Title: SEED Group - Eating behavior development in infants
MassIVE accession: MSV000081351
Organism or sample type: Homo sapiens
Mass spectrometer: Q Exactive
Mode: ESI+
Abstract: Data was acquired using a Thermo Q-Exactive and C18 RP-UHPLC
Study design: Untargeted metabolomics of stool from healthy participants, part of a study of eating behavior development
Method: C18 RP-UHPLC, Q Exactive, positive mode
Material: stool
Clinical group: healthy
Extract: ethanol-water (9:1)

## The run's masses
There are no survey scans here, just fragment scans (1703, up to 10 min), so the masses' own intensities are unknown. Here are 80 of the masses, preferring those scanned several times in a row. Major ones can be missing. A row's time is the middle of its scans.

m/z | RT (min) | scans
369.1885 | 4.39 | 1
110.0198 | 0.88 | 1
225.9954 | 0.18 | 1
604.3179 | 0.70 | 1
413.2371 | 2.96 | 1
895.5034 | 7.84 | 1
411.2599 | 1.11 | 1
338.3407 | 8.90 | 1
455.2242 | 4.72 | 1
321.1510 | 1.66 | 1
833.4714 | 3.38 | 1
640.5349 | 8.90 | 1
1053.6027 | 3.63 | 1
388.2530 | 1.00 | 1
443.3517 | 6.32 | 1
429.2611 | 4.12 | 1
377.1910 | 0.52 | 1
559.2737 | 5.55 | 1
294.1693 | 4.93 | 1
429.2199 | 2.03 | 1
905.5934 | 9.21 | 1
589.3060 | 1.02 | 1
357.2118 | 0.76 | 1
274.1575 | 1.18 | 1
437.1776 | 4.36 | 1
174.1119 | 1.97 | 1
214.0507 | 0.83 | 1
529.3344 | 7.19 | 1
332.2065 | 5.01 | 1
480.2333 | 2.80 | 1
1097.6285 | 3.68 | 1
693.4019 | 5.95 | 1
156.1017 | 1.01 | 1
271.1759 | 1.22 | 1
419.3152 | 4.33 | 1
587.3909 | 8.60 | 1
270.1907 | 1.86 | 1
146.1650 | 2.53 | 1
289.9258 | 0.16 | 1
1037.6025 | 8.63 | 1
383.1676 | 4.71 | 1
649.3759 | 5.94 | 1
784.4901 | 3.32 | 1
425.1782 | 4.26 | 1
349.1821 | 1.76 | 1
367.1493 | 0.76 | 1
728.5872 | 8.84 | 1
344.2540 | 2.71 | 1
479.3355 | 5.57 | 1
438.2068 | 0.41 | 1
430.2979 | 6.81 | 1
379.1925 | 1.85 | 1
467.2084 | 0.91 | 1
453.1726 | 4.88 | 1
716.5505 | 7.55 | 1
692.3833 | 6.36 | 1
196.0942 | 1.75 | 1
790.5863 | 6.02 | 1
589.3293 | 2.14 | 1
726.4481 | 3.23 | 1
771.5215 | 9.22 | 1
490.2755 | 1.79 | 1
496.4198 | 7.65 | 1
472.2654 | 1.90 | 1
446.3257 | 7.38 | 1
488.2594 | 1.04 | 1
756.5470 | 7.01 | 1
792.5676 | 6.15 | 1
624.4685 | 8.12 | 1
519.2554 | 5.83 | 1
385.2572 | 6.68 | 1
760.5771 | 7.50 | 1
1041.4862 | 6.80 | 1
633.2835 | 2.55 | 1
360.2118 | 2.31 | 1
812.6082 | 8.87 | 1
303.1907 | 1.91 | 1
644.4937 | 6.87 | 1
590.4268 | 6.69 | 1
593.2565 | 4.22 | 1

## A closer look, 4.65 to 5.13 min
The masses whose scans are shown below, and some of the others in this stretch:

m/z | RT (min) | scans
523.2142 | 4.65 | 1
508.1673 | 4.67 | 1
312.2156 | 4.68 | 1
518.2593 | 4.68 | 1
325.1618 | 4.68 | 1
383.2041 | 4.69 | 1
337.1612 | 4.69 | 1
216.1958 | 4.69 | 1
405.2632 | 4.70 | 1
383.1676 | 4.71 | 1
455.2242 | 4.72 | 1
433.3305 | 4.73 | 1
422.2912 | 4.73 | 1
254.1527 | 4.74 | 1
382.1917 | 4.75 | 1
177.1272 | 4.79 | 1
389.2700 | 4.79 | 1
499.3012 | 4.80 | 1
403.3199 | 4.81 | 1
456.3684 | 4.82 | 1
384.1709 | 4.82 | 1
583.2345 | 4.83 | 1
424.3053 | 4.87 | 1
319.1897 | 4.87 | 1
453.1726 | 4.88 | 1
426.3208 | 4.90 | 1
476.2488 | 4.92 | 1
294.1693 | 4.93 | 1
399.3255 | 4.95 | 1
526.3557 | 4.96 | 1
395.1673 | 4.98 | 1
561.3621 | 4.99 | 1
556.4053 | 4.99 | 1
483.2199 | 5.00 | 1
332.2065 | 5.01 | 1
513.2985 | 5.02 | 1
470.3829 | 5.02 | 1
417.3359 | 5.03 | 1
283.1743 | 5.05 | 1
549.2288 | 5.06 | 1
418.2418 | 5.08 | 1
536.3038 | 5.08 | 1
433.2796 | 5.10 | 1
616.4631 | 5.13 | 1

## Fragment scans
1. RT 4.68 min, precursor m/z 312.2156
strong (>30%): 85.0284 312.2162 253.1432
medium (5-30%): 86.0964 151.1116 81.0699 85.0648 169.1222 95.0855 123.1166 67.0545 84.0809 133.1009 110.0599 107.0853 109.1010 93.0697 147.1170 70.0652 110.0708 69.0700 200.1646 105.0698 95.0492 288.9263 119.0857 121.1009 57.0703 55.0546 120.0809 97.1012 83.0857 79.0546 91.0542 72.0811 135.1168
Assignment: A weak lead: CAR 10:2, C17H29NO4, [M+H]+.
Peak formulas, by exact mass:
- 55.0546 C4H7+
- 57.0703 C4H9+
- 67.0545 C5H7+
- 69.0700 C5H9+
- 70.0652 C4H8N+
- 72.0811 C4H10N+
- 79.0546 C6H7+
- 81.0699 C6H9+
- 83.0857 C6H11+
- 84.0809 C5H10N+
- 85.0284 C4H5O2+
- 85.0648 C5H9O+
- 86.0964 C5H12N+
- 91.0542 C7H7+
- 93.0697 C7H9+
- 95.0492 C6H7O+
- 95.0855 C7H11+
- 97.1012 C7H13+
- 105.0698 C8H9+
- 107.0853 C8H11+
- 109.1010 C8H13+
- 110.0599 C6H8NO+
- 119.0857 C9H11+
- 120.0809 C8H10N+
- 121.1009 C9H13+
- 123.1166 C9H15+
- 135.1168 C10H15+
- 147.1170 C11H15+
- 151.1116 C10H15O+
- 169.1222 C10H17O2+
- 200.1646 C11H22NO2+
- 253.1432 C14H21O4+ loss of C3H9N
- 312.2162 C17H30NO4+ precursor

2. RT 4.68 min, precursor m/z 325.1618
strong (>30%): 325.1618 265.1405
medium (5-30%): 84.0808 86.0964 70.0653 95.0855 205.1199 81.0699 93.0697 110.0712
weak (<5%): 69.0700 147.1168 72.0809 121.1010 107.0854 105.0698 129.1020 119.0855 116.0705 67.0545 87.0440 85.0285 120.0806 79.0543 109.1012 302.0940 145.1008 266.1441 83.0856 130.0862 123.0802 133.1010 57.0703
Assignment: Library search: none. No confident formula. Precursor loses C2H4O2 to 265.1405. By mass alone: 147.1168 C11H15+, 145.1008 C11H13+, 121.1010 C9H13+, 120.0806 C8H10N+, 119.0855 C9H11+, 116.0705 C5H10NO2+, 109.1012 C8H13+, 107.0854 C8H11+, 105.0698 C8H9+, 95.0855 C7H11+, 93.0697 C7H9+, 87.0440 C4H7O2+, 86.0964 C5H12N+, 85.0285 C4H5O2+, 84.0808 C5H10N+, 83.0856 C6H11+, 81.0699 C6H9+, 79.0543 C6H7+, 72.0809 C4H10N+, 70.0653 C4H8N+, 69.0700 C5H9+, 67.0545 C5H7+, 57.0703 C4H9+.

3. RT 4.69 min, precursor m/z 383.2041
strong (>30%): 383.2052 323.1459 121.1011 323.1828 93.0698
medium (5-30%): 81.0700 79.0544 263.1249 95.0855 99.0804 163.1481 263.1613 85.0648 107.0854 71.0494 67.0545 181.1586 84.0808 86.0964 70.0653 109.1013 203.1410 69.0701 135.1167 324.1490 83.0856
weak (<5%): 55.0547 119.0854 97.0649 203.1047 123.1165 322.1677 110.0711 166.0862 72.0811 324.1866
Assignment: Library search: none. No confident formula. Precursor loses C2H4O2 to 323.1828. By mass alone: 163.1481 C12H19+, 135.1167 C10H15+, 123.1165 C9H15+, 121.1011 C9H13+, 119.0854 C9H11+, 109.1013 C8H13+, 107.0854 C8H11+, 97.0649 C6H9O+, 95.0855 C7H11+, 93.0698 C7H9+, 86.0964 C5H12N+, 84.0808 C5H10N+, 83.0856 C6H11+, 81.0700 C6H9+, 79.0544 C6H7+, 71.0494 C4H7O+, 70.0653 C4H8N+, 69.0701 C5H9+, 67.0545 C5H7+, 55.0547 C4H7+.

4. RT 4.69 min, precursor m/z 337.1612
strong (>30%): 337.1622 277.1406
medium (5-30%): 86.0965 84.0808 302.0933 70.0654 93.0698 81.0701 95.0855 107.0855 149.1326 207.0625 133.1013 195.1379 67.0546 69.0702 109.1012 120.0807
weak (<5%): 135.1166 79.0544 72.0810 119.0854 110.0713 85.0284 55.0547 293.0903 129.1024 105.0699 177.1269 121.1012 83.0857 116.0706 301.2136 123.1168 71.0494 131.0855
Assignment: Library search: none. Ranked ion formulas (unconfirmed): C14H21N6O4+ 0.11. Precursor loses C2H4O2 to 277.1406. By mass alone: 149.1326 C11H17+, 135.1166 C10H15+, 131.0855 C10H11+, 129.1024 C6H13N2O+, 123.1168 C9H15+, 121.1012 C9H13+, 120.0807 C8H10N+, 119.0854 C9H11+, 116.0706 C5H10NO2+, 109.1012 C8H13+, 107.0855 C8H11+, 105.0699 C8H9+, 95.0855 C7H11+, 93.0698 C7H9+, 86.0965 C5H12N+, 85.0284 C4H5O2+, 84.0808 C5H10N+, 83.0857 C6H11+, 81.0701 C6H9+, 79.0544 C6H7+, 72.0810 C4H10N+, 71.0494 C4H7O+, 70.0654 C4H8N+, 69.0702 C5H9+, 67.0546 C5H7+, 55.0547 C4H7+.

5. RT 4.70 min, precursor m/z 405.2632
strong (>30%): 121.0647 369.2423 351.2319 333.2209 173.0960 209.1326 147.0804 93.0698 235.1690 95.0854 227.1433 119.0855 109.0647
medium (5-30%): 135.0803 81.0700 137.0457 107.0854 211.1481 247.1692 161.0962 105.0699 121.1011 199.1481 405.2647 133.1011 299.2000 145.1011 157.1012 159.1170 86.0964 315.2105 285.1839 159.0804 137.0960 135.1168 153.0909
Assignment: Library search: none. No confident formula. Precursor loses 2 H2O to 369.2423, 3 H2O to 351.2319. By mass alone: 159.1170 C12H15+, 157.1012 C12H13+, 145.1011 C11H13+, 135.1168 C10H15+, 121.1011 C9H13+, 119.0855 C9H11+, 107.0854 C8H11+, 105.0699 C8H9+, 95.0854 C7H11+, 93.0698 C7H9+, 86.0964 C5H12N+, 81.0700 C6H9+.

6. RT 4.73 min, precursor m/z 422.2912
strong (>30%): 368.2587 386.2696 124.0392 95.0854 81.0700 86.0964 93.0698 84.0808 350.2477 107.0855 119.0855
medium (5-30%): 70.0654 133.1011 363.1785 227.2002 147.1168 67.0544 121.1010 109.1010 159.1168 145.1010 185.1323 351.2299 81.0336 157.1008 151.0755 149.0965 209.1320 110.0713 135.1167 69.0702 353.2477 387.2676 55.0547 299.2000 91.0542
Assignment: Ion C24H40NO5+, likely [M+H]+ of C24H39NO5; structure open. Likely class: Steroids and steroid derivatives.
Possible structures for C24H39NO5 [M+H]+ (probability):
- CC(CCC(=O)O)C1CCC2C3C(O)CC4CC(O)CCC4(C)C3CC(=O)NC12C 0.06
- CC(CCC(=O)O)C1CCC2C3C(=NO)CC4CC(O)CCC4(C)C3CC(O)C12C (in silico) 0.06
- CC(CCC(=O)O)C1CCC2C3C(O)CC4CC(=NO)CCC4(C)C3CC(O)C12C (in silico) 0.04
- none of these 0.84
Peak formulas, by exact mass:
- 55.0547 C4H7+
- 67.0544 C5H7+
- 69.0702 C5H9+
- 70.0654 C4H8N+
- 81.0336 C5H5O+
- 81.0700 C6H9+
- 84.0808 C5H10N+
- 86.0964 C5H12N+
- 91.0542 C7H7+
- 93.0698 C7H9+
- 95.0854 C7H11+
- 107.0855 C8H11+
- 109.1010 C8H13+
- 119.0855 C9H11+
- 121.1010 C9H13+
- 124.0392 C6H6NO2+
- 135.1167 C10H15+
- 145.1010 C11H13+
- 147.1168 C11H15+
- 149.0965 C10H13O+
- 151.0755 C9H11O2+
- 157.1008 C12H13+
- 159.1168 C12H15+
- 185.1323 C14H17+
- 209.1320 C16H17+
- 227.2002 C14H27O2+
- 350.2477 C24H32NO+
- 351.2299 C24H31O2+
- 368.2587 C24H34NO2+ loss of 3 H2O
- 386.2696 C24H36NO3+ loss of 2 H2O

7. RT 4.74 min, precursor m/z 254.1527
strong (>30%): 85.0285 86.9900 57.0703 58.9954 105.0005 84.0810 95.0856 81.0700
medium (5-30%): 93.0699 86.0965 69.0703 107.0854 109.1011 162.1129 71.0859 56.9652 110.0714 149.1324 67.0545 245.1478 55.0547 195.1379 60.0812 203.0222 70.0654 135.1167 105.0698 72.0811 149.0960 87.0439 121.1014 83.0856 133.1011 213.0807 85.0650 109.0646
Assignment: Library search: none. No confident formula. By mass alone: 162.1129 C7H16NO3+, 149.1324 C11H17+, 135.1167 C10H15+, 121.1014 C9H13+, 109.1011 C8H13+, 107.0854 C8H11+, 105.0698 C8H9+, 95.0856 C7H11+, 93.0699 C7H9+, 86.0965 C5H12N+, 85.0650 C5H9O+, 84.0810 C5H10N+, 83.0856 C6H11+, 81.0700 C6H9+, 72.0811 C4H10N+, 71.0859 C5H11+, 70.0654 C4H8N+, 69.0703 C5H9+, 67.0545 C5H7+, 60.0812 C3H10N+, 57.0703 C4H9+, 55.0547 C4H7+.

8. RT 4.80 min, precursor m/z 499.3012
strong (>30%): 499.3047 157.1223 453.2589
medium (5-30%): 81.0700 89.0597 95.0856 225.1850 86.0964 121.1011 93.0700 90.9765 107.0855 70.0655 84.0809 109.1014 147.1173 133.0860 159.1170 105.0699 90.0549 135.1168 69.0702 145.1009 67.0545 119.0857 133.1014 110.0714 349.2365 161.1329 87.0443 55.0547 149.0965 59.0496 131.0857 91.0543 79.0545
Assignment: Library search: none. Ranked ion formulas (unconfirmed): C25H43N2O8+ 0.24. Precursor loses C2H6O to 453.2589. By mass alone: 161.1329 C12H17+, 159.1170 C12H15+, 157.1223 C9H17O2+, 149.0965 C10H13O+, 147.1173 C11H15+, 145.1009 C11H13+, 135.1168 C10H15+, 131.0857 C10H11+, 121.1011 C9H13+, 119.0857 C9H11+, 109.1014 C8H13+, 107.0855 C8H11+, 105.0699 C8H9+, 95.0856 C7H11+, 93.0700 C7H9+, 91.0543 C7H7+, 90.0549 C3H8NO2+, 89.0597 C4H9O2+, 87.0443 C4H7O2+, 86.0964 C5H12N+, 84.0809 C5H10N+, 81.0700 C6H9+, 79.0545 C6H7+, 70.0655 C4H8N+, 69.0702 C5H9+, 67.0545 C5H7+, 59.0496 C3H7O+, 55.0547 C4H7+.

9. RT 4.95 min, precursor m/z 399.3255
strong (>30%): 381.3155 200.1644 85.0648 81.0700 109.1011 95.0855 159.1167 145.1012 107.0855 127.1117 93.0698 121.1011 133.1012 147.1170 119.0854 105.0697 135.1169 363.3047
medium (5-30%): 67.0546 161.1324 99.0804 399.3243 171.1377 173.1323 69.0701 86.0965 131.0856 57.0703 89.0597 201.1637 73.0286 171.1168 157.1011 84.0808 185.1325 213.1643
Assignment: Possibly a dimer of the ion at 200.1644. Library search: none. No confident formula. Precursor loses H2O to 381.3155, 2 H2O to 363.3047. By mass alone: 173.1323 C13H17+, 171.1168 C13H15+, 161.1324 C12H17+, 159.1167 C12H15+, 157.1011 C12H13+, 147.1170 C11H15+, 145.1012 C11H13+, 135.1169 C10H15+, 131.0856 C10H11+, 121.1011 C9H13+, 119.0854 C9H11+, 109.1011 C8H13+, 107.0855 C8H11+, 105.0697 C8H9+, 95.0855 C7H11+, 93.0698 C7H9+, 89.0597 C4H9O2+, 86.0965 C5H12N+, 84.0808 C5H10N+, 81.0700 C6H9+, 73.0286 C3H5O2+, 69.0701 C5H9+, 67.0546 C5H7+, 57.0703 C4H9+.

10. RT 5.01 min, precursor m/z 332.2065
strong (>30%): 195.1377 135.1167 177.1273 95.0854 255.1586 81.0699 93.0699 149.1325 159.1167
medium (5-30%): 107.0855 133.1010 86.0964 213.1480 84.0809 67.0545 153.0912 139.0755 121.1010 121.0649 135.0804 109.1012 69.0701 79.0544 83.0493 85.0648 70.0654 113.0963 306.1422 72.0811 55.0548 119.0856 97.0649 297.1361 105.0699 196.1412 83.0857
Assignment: Ion C16H30NO6+, likely [M+NH4]+ of C16H26O6; structure open.
Peak formulas, by exact mass:
- 55.0548 C4H7+
- 67.0545 C5H7+
- 69.0701 C5H9+
- 79.0544 C6H7+
- 81.0699 C6H9+
- 83.0493 C5H7O+
- 83.0857 C6H11+
- 85.0648 C5H9O+
- 93.0699 C7H9+
- 95.0854 C7H11+
- 97.0649 C6H9O+
- 105.0699 C8H9+
- 107.0855 C8H11+
- 109.1012 C8H13+
- 113.0963 C7H13O+
- 119.0856 C9H11+
- 121.0649 C8H9O+
- 121.1010 C9H13+
- 135.0804 C9H11O+
- 135.1167 C10H15+
- 139.0755 C8H11O2+
- 149.1325 C11H17+
- 153.0912 C9H13O2+
- 159.1167 C12H15+
- 177.1273 C12H17O+
- 195.1377 C12H19O2+
- 213.1480 C12H21O3+
- 255.1586 C14H23O4+ loss of C2H7NO2

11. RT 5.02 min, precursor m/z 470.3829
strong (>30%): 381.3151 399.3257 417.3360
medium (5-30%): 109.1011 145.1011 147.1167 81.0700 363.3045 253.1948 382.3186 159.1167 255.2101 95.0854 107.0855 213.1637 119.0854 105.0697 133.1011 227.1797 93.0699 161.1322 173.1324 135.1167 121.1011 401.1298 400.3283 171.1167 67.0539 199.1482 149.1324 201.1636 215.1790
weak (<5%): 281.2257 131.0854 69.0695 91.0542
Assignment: Ion C27H52NO5+, likely [M+NH4]+ of C27H48O5; structure open. Likely class: Steroids and steroid derivatives.
Possible structures for C27H48O5 [M+NH4]+ (probability):
- 5beta-Bufol, CC(CCCC(C)(O)CO)C1CCC2C3C(O)CC4CC(O)CCC4(C)C3CC(O)C12C 0.14
- 5b-Cholestane-3a,7a,12a,24,25-pentol, CC(CCC(O)C(C)(C)O)C1CCC2C3C(O)CC4CC(O)CCC4(C)C3CC(O)C12C 0.08
- 5b-Cholestane-3a,7a,12a,23R,25-pentol, CC(CC(O)CC(C)(C)O)C1CCC2C3C(O)CC4CC(O)CCC4(C)C3CC(O)C12C 0.05
- 5beta-cholestane-3alpha,7alpha,12alpha,24,26-pentol, CC(CO)C(O)CCC(C)C1CCC2C3C(O)CC4CC(O)CCC4(C)C3CC(O)C12C 0.04
- none of these 0.69
Peak formulas, by exact mass:
- 67.0539 C5H7+
- 69.0695 C5H9+
- 81.0700 C6H9+
- 91.0542 C7H7+
- 93.0699 C7H9+
- 95.0854 C7H11+
- 105.0697 C8H9+
- 107.0855 C8H11+
- 109.1011 C8H13+
- 119.0854 C9H11+
- 121.1011 C9H13+
- 131.0854 C10H11+
- 135.1167 C10H15+
- 145.1011 C11H13+
- 147.1167 C11H15+
- 149.1324 C11H17+
- 159.1167 C12H15+
- 161.1322 C12H17+
- 171.1167 C13H15+
- 173.1324 C13H17+
- 199.1482 C15H19+
- 201.1636 C15H21+
- 213.1637 C16H21+
- 215.1790 C16H23+
- 227.1797 C17H23+
- 253.1948 C19H25+
- 255.2101 C19H27+
- 381.3151 C27H41O+
- 399.3257 C27H43O2+
- 417.3360 C27H45O3+ loss of 2 H2O + NH3

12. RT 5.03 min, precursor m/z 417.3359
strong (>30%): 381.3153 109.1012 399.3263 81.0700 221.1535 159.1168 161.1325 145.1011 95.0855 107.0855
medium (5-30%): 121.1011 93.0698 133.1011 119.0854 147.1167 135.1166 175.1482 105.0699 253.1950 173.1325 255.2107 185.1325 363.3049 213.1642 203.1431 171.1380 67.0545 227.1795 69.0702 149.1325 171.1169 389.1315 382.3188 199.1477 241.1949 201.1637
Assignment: Elutes with scan 11, and the two masses fit one molecule, C27H48O5, as [M+NH4]+ there and [M+H-2H2O]+ here. That would make the ion C27H45O3+.
Peak formulas, by exact mass:
- 67.0545 C5H7+
- 69.0702 C5H9+
- 81.0700 C6H9+
- 93.0698 C7H9+
- 95.0855 C7H11+
- 105.0699 C8H9+
- 107.0855 C8H11+
- 109.1012 C8H13+
- 119.0854 C9H11+
- 121.1011 C9H13+
- 135.1166 C10H15+
- 145.1011 C11H13+
- 147.1167 C11H15+
- 149.1325 C11H17+
- 159.1168 C12H15+
- 161.1325 C12H17+
- 171.1169 C13H15+
- 171.1380 C10H19O2+
- 173.1325 C13H17+
- 175.1482 C13H19+
- 185.1325 C14H17+
- 199.1477 C15H19+
- 201.1637 C15H21+
- 203.1431 C14H19O+
- 213.1642 C16H21+
- 221.1535 C14H21O2+
- 227.1795 C17H23+
- 241.1949 C18H25+
- 255.2107 C19H27+
- 363.3049 C27H39+ loss of 3 H2O
- 381.3153 C27H41O+ loss of 2 H2O
- 399.3263 C27H43O2+ loss of H2O

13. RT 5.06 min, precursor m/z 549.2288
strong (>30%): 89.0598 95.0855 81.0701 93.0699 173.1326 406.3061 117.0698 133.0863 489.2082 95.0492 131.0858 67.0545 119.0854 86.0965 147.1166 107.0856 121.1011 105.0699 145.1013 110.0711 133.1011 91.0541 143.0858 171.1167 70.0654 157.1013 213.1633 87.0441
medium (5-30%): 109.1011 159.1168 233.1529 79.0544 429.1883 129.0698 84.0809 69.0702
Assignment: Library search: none. No confident formula. Precursor loses C2H4O2 to 489.2082. By mass alone: 173.1326 C13H17+, 171.1167 C13H15+, 159.1168 C12H15+, 157.1013 C12H13+, 147.1166 C11H15+, 145.1013 C11H13+, 143.0858 C11H11+, 131.0858 C10H11+, 129.0698 C10H9+, 121.1011 C9H13+, 119.0854 C9H11+, 117.0698 C9H9+, 109.1011 C8H13+, 107.0856 C8H11+, 105.0699 C8H9+, 95.0855 C7H11+, 93.0699 C7H9+, 91.0541 C7H7+, 89.0598 C4H9O2+, 87.0441 C4H7O2+, 86.0965 C5H12N+, 84.0809 C5H10N+, 81.0701 C6H9+, 79.0544 C6H7+, 70.0654 C4H8N+, 69.0702 C5H9+, 67.0545 C5H7+.

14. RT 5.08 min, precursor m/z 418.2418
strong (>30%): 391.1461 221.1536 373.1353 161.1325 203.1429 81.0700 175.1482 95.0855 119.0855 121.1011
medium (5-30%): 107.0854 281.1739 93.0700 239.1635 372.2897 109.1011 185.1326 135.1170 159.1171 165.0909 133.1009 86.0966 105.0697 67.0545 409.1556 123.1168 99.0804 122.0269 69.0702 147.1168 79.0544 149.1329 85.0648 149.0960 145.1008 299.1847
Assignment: Ion C20H36NO8+, likely [M+NH4]+ of C20H32O8; structure open.
Peak formulas, by exact mass:
- 67.0545 C5H7+
- 69.0702 C5H9+
- 79.0544 C6H7+
- 81.0700 C6H9+
- 85.0648 C5H9O+
- 93.0700 C7H9+
- 95.0855 C7H11+
- 99.0804 C6H11O+
- 105.0697 C8H9+
- 107.0854 C8H11+
- 109.1011 C8H13+
- 119.0855 C9H11+
- 121.1011 C9H13+
- 123.1168 C9H15+
- 135.1170 C10H15+
- 145.1008 C11H13+
- 147.1168 C11H15+
- 149.0960 C10H13O+
- 149.1329 C11H17+
- 159.1171 C12H15+
- 161.1325 C12H17+
- 165.0909 C10H13O2+
- 175.1482 C13H19+
- 185.1326 C14H17+
- 203.1429 C14H19O+
- 221.1536 C14H21O2+
- 239.1635 C14H23O3+
- 281.1739 C16H25O4+
- 299.1847 C16H27O5+

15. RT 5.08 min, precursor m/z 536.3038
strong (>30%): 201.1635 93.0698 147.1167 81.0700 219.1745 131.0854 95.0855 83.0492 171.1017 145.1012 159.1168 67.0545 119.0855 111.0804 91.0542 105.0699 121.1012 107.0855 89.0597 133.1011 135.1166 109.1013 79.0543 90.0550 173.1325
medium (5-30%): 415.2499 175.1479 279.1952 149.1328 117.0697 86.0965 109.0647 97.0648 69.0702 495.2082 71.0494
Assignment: Ion formula probably C25H46NO11+.
Peak formulas, by exact mass:
- 67.0545 C5H7+
- 69.0702 C5H9+
- 71.0494 C4H7O+
- 79.0543 C6H7+
- 81.0700 C6H9+
- 83.0492 C5H7O+
- 89.0597 C4H9O2+
- 91.0542 C7H7+
- 93.0698 C7H9+
- 95.0855 C7H11+
- 97.0648 C6H9O+
- 105.0699 C8H9+
- 107.0855 C8H11+
- 109.0647 C7H9O+
- 109.1013 C8H13+
- 111.0804 C7H11O+
- 117.0697 C9H9+
- 119.0855 C9H11+
- 121.1012 C9H13+
- 131.0854 C10H11+
- 135.1166 C10H15+
- 145.1012 C11H13+
- 147.1167 C11H15+
- 149.1328 C11H17+
- 159.1168 C12H15+
- 171.1017 C9H15O3+
- 173.1325 C13H17+
- 175.1479 C13H19+
- 201.1635 C15H21+
- 219.1745 C15H23O+
- 279.1952 C17H27O3+

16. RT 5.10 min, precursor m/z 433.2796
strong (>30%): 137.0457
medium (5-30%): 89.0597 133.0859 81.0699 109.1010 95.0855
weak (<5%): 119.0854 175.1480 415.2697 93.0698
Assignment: Ion formula probably C23H37N4O4+.
Peak formulas, by exact mass:
- 81.0699 C6H9+
- 93.0698 C7H9+
- 95.0855 C7H11+
- 109.1010 C8H13+
- 119.0854 C9H11+
- 137.0457 C5H5N4O+
- 175.1480 C13H19+
- 415.2697 C23H35N4O3+ loss of H2O

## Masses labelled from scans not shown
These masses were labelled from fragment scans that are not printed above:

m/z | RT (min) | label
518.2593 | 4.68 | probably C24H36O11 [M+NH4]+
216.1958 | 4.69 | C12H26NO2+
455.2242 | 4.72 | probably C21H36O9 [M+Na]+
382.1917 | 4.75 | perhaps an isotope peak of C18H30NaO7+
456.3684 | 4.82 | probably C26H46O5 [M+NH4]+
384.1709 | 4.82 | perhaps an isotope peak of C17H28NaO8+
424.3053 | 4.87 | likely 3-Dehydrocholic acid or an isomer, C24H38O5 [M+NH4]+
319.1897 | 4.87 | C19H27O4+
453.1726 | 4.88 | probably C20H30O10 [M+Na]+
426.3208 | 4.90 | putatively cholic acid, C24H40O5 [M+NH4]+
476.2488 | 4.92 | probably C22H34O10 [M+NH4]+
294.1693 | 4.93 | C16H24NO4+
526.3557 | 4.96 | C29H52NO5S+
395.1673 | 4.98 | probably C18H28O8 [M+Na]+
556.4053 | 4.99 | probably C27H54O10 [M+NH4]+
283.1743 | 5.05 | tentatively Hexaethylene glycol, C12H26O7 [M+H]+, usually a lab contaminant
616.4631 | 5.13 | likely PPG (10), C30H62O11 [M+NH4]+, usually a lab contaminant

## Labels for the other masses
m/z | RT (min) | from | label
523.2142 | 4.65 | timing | probably [M+Na]+ of the molecule that gives 518.2593 (C24H36O11)
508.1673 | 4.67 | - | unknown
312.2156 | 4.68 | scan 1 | tentatively CAR 10:2, C17H29NO4 [M+H]+
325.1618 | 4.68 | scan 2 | unknown
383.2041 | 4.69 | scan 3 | unknown
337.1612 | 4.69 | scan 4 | unknown
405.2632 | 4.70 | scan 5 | unknown
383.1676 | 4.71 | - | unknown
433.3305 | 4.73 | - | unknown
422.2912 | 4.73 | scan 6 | probably C24H39NO5 [M+H]+
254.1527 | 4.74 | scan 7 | unknown
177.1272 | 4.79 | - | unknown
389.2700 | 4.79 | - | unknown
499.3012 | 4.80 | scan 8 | unknown
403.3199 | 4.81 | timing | probably [M+H-2H2O]+ of the molecule that gives 456.3684 (C26H46O5)
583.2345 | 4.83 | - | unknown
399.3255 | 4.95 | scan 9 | unknown
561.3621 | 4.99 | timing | probably [M+Na]+ of the molecule that gives 556.4053 (C27H54O10)
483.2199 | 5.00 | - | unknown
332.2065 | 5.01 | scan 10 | probably C16H26O6 [M+NH4]+
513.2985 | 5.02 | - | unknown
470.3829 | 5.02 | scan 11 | probably C27H48O5 [M+NH4]+
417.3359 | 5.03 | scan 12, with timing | probably [M+H-2H2O]+ of the molecule that gives 470.3829 (C27H48O5)
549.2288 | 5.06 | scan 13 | unknown
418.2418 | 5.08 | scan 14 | probably C20H32O8 [M+NH4]+
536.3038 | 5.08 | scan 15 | tentatively C25H46NO11+
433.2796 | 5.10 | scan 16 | tentatively C23H37N4O4+

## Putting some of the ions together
- At 4.68 min, 2 masses probably come from one molecule, C24H36O11: 518.2593 [M+NH4]+ and 523.2142 [M+Na]+.
- At 4.82 min, 2 masses probably come from one molecule, C26H46O5: 456.3684 [M+NH4]+ and 403.3199 [M+H-2H2O]+.
- At 4.99 min, 2 masses probably come from one molecule, C27H54O10: 556.4053 [M+NH4]+ and 561.3621 [M+Na]+.
- At 5.02 min, 2 masses probably come from one molecule, C27H48O5: 470.3829 [M+NH4]+ and 417.3359 [M+H-2H2O]+.